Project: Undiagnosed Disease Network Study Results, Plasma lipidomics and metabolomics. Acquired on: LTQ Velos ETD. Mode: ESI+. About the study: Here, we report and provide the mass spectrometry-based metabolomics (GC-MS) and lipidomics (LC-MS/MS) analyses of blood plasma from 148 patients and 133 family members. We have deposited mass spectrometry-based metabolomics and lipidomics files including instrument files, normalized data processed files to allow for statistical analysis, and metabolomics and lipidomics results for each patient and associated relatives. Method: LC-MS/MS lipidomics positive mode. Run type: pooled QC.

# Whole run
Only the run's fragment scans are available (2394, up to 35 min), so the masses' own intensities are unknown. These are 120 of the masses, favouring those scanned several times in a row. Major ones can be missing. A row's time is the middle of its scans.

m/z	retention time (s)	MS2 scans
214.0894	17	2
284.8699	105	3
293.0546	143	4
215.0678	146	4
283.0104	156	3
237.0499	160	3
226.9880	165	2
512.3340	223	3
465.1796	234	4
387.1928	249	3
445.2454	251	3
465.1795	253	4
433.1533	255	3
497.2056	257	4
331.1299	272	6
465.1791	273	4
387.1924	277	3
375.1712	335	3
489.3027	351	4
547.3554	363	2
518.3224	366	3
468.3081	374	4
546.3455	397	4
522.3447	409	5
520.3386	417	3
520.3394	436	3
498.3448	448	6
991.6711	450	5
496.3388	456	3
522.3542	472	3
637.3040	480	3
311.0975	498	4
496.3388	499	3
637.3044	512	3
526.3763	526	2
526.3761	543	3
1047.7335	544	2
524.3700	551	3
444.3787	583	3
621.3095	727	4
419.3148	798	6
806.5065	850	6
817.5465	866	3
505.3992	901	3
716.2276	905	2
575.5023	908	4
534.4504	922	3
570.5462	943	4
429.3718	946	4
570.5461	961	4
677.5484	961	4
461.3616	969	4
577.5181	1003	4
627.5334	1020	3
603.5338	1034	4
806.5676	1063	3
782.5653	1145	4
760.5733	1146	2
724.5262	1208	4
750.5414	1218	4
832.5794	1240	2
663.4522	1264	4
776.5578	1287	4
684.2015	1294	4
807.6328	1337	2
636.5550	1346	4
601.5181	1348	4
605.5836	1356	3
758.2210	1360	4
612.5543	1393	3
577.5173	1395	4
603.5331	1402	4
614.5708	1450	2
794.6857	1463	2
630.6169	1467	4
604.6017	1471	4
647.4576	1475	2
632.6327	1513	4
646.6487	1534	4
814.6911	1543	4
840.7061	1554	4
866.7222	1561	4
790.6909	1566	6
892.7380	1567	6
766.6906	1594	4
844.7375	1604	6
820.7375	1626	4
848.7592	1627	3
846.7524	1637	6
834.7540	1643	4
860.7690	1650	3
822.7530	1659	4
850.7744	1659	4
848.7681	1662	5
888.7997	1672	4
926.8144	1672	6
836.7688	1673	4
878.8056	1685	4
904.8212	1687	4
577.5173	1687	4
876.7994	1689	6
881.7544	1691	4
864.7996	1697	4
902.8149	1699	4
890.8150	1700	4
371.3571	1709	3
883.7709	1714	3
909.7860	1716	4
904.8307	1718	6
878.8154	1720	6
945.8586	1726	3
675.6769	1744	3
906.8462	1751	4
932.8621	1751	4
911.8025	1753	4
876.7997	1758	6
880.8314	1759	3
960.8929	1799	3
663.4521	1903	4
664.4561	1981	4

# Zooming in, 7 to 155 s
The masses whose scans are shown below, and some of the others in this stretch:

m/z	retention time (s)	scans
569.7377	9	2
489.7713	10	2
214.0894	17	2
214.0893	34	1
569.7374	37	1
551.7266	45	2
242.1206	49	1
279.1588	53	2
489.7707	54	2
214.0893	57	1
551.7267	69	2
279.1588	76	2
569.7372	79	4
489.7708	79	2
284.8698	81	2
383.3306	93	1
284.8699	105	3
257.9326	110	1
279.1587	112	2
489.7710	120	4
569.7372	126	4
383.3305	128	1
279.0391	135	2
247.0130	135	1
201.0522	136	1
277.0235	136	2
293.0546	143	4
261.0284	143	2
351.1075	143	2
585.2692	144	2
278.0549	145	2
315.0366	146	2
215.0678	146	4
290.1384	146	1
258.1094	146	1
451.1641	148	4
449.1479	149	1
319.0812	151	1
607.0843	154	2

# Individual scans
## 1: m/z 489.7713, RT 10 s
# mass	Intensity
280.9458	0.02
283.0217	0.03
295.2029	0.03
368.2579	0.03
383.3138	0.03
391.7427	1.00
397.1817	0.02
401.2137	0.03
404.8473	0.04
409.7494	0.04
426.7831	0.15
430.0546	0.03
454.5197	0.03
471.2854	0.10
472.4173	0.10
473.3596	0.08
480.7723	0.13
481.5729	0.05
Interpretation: Likely inorganic or metal-containing ion. This scan alone may not settle the call. Estimated probability 0.78.

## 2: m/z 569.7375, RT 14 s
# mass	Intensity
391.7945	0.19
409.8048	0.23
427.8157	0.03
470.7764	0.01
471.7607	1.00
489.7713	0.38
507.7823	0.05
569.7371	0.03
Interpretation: Likely inorganic or metal-containing ion. Estimated probability 0.80.

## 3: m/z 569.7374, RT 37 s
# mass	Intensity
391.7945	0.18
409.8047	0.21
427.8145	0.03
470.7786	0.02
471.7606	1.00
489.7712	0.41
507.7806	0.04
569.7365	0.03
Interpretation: Likely inorganic or metal-containing ion. Estimated probability 0.80.

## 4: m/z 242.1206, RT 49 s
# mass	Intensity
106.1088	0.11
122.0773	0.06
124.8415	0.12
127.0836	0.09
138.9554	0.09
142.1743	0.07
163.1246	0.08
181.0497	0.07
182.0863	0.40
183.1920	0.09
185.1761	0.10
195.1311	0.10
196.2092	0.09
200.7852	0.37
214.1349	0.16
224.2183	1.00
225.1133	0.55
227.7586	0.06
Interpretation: Tentative composition C12H20NO2S+. This scan alone may not settle the call. Some main peaks are unassigned, so the spectrum may be mixed.

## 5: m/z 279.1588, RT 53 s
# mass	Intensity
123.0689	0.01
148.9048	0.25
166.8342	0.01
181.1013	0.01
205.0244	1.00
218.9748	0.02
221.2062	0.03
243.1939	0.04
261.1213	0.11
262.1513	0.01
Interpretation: Tentative composition C16H23O4+. This scan alone may not settle the call. Some main peaks are unassigned, so the spectrum may be mixed.

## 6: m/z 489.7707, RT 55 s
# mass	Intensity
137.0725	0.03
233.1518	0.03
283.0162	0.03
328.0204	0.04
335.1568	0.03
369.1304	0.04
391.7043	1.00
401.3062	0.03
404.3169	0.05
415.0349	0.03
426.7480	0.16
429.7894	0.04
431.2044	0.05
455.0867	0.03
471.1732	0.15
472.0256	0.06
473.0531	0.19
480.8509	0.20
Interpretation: Likely inorganic or metal-containing ion. This scan alone may not settle the call. Estimated probability 0.78.

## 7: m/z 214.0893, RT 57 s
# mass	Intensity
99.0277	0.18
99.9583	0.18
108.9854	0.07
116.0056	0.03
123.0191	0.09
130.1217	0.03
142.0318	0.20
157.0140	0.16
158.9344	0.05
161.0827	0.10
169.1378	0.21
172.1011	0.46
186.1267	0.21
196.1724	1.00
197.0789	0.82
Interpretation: Tentative composition C10H16NO2S+. This scan alone may not settle the call. Some main peaks are unassigned, so the spectrum may be mixed.

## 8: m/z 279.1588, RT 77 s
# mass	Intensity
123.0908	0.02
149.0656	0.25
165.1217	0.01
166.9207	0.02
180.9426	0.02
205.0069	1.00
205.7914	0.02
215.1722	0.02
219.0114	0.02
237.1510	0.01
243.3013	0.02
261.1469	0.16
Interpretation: Tentative composition C16H23O4+. This scan alone may not settle the call. Some main peaks are unassigned, so the spectrum may be mixed.

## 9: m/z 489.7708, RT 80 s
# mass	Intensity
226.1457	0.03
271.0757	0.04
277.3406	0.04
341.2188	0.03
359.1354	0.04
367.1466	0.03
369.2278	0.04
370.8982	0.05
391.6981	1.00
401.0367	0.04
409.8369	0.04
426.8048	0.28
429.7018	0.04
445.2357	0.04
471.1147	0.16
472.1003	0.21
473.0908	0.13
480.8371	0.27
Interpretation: Likely inorganic or metal-containing ion. This scan alone may not settle the call. Estimated probability 0.78.

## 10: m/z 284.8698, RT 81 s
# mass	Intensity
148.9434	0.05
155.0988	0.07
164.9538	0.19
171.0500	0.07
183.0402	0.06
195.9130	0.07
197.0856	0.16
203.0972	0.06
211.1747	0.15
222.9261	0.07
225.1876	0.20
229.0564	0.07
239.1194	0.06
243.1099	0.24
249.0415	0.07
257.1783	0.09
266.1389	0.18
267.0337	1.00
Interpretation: Likely inorganic or metal-containing ion. This scan alone may not settle the call. Estimated probability 0.78.

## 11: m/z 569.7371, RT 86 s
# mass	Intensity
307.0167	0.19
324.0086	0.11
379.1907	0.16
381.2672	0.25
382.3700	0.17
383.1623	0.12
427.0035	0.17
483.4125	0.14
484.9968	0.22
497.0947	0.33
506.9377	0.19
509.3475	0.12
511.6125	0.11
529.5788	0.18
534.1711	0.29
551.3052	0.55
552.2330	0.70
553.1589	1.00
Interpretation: Likely inorganic or metal-containing ion. This scan alone may not settle the call. Estimated probability 0.76.

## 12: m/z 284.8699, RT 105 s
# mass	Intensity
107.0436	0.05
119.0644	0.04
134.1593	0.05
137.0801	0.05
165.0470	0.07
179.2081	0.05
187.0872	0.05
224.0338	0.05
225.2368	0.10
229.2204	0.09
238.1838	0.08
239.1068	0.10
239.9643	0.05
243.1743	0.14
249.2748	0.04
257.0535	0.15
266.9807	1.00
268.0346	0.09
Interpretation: Likely inorganic or metal-containing ion. This scan alone may not settle the call. Estimated probability 0.78.

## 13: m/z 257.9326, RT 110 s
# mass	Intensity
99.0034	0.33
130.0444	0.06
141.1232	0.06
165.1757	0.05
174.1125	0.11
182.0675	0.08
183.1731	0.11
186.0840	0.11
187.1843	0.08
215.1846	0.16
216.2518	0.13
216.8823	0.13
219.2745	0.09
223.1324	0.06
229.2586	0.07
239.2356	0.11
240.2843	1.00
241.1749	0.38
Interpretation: Likely inorganic or metal-containing ion. This scan alone may not settle the call. Estimated probability 0.78.

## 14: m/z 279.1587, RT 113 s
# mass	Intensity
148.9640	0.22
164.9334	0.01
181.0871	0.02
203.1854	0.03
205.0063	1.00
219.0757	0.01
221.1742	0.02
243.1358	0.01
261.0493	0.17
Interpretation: Tentative composition C16H23O4+. This scan alone may not settle the call. Some main peaks are unassigned, so the spectrum may be mixed.

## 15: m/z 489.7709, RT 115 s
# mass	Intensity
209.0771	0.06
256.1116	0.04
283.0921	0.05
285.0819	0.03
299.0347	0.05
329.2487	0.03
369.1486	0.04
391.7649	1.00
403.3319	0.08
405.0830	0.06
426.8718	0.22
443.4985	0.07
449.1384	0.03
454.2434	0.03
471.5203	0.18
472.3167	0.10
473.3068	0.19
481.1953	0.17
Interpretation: Likely inorganic or metal-containing ion. This scan alone may not settle the call. Estimated probability 0.78.

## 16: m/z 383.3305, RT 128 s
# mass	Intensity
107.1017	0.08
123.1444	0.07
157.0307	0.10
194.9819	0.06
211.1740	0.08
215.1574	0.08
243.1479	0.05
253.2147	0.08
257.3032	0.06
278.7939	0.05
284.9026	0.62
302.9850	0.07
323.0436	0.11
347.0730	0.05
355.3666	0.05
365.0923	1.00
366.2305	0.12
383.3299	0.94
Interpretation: Tentative composition C27H43O+. This scan alone may not settle the call. Some main peaks are unassigned, so the spectrum may be mixed.

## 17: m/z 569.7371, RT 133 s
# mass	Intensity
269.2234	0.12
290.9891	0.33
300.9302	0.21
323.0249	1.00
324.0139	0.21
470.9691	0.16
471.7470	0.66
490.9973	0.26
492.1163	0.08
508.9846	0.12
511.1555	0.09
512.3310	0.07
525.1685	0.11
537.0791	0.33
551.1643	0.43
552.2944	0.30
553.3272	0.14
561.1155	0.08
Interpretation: Likely inorganic or metal-containing ion. This scan alone may not settle the call. Estimated probability 0.76.

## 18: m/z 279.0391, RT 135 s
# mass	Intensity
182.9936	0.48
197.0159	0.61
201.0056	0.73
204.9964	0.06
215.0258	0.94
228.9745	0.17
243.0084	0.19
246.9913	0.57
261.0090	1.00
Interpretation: Tentative composition C8H17KO6P+. This ion alone may not settle the call. Some main peaks are unassigned, so the spectrum may be mixed.

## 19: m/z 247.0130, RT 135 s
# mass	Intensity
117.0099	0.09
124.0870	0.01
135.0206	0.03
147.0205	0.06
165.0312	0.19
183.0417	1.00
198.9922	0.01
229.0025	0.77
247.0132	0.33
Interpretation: C5H13O7P2+; most likely C5H12O7P2 as [M+H]+. No structure assigned.

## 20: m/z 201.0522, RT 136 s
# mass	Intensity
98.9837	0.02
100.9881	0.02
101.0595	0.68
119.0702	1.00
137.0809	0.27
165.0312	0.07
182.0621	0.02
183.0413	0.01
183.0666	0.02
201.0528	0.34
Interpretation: The ion is best explained as C5H14O6P+.
Peak assignments:
  201.0528: C5H14O6P+ precursor
  165.0312: C5H10O4P+
  119.0702: C5H11O3+
  101.0595: C5H9O2+

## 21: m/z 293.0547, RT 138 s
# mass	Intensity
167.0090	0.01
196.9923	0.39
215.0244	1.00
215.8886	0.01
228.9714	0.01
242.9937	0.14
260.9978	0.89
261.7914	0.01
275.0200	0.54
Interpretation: Likely inorganic or metal-containing ion. This scan alone may not settle the call. Estimated probability 0.78.

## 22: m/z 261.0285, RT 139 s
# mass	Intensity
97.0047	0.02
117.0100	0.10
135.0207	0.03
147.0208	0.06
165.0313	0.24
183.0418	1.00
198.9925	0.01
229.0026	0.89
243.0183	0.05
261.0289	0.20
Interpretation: Likely metal adduct ion. Estimated probability 0.72.

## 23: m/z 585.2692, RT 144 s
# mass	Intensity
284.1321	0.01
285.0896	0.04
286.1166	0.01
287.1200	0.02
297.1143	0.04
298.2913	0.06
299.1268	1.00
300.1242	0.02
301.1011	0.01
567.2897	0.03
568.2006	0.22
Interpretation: Tentative composition C33H37N4O6+. This scan alone may not settle the call. Estimated probability 0.70.
Peak assignments:
  299.1268: C18H19O4+

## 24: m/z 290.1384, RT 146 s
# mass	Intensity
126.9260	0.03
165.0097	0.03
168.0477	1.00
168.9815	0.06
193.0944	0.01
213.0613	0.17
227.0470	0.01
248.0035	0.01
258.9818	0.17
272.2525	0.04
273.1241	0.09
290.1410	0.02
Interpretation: Ion formula C16H20NO4+; adduct and structure open. This scan alone may not settle the call. Some main peaks are unassigned, so the spectrum may be mixed.

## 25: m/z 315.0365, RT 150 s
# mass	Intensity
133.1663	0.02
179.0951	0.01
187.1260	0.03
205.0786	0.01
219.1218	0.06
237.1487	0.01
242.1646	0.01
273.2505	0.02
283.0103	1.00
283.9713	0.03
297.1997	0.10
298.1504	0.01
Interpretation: Losses from the precursor: CH4O to 283.0103. Ranked ion formulas (unconfirmed): C15H17Cl2OS+, score 0.10.

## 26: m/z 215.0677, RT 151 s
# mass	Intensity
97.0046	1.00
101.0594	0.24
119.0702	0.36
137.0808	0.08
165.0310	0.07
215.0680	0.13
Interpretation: Tentative composition C6H16O6P+. Estimated probability 0.68. Class: Organic phosphonic acids and derivatives.
Peak assignments:
  215.0680: C6H16O6P+ precursor
  165.0310: C5H10O4P+
  119.0702: C5H11O3+
  101.0594: C5H9O2+
  97.0046: CH6O3P+

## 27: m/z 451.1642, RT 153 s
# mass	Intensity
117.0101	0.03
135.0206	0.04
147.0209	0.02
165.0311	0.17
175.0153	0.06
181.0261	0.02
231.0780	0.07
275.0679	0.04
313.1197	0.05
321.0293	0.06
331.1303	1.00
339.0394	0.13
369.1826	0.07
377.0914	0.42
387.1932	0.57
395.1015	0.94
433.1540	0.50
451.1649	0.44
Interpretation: Losses from the precursor: H2O to 433.1540, C4H8 to 395.1015. Ranked ion formulas (unconfirmed): C19H33O8P2+, score 0.67; C24H29NaO5P+, score 0.08. If right, neutral C19H32O8P2, [M+H]+. If C19H33O8P2+: assigned ions: 433.1540 C19H31O7P2+, 395.1015 C15H25O8P2+, 377.0914 C15H23O7P2+, 369.1826 C19H30O5P+, 339.0394 C11H17O8P2+, 321.0293 C11H15O7P2+, 313.1197 C15H22O5P+, 231.0780 C10H16O4P+, 175.0153 C6H8O4P+, 165.0311 C5H10O4P+.

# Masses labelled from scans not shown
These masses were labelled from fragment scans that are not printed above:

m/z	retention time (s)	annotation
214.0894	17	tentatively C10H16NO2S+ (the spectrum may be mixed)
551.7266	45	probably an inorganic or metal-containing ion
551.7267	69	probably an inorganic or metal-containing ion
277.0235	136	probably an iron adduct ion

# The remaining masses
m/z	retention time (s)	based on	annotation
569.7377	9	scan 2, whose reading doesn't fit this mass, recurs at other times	unknown (perhaps background, or a peak's tail)
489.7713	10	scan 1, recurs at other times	probably an inorganic or metal-containing ion (perhaps background, or a peak's tail)
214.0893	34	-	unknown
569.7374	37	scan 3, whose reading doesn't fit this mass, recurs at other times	unknown (perhaps background, or a peak's tail)
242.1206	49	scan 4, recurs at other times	tentatively C12H20NO2S+ (the spectrum may be mixed) (perhaps background, or a peak's tail)
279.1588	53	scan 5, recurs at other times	tentatively C16H23O4+ (the spectrum may be mixed) (perhaps background, or a peak's tail)
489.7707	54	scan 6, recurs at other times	probably an inorganic or metal-containing ion (perhaps background, or a peak's tail)
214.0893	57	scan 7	tentatively C10H16NO2S+ (the spectrum may be mixed)
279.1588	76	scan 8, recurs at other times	tentatively C16H23O4+ (the spectrum may be mixed) (perhaps background, or a peak's tail)
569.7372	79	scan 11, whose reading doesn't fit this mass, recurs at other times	unknown (perhaps background, or a peak's tail)
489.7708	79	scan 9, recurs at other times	probably an inorganic or metal-containing ion (perhaps background, or a peak's tail)
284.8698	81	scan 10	probably an inorganic or metal-containing ion
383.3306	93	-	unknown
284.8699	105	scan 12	probably an inorganic or metal-containing ion
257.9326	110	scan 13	probably an inorganic or metal-containing ion
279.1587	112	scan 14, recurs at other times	tentatively C16H23O4+ (the spectrum may be mixed) (perhaps background, or a peak's tail)
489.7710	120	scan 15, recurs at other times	probably an inorganic or metal-containing ion (perhaps background, or a peak's tail)
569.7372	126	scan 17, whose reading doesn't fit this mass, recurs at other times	unknown (perhaps background, or a peak's tail)
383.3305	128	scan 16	tentatively C27H43O+ (the spectrum may be mixed)
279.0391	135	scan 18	tentatively C8H17KO6P+ (the spectrum may be mixed)
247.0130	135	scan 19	probably C5H12O7P2 [M+H]+
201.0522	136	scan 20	C5H14O6P+
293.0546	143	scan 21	probably an inorganic or metal-containing ion
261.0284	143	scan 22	probably a metal adduct ion
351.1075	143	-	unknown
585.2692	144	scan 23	tentatively C33H37N4O6+
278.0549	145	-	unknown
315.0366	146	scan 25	unknown
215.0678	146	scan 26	tentatively C6H16O6P+
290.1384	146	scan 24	probably C16H20NO4+ (the spectrum may be mixed)
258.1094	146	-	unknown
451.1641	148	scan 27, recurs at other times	unknown (perhaps background, or a peak's tail)
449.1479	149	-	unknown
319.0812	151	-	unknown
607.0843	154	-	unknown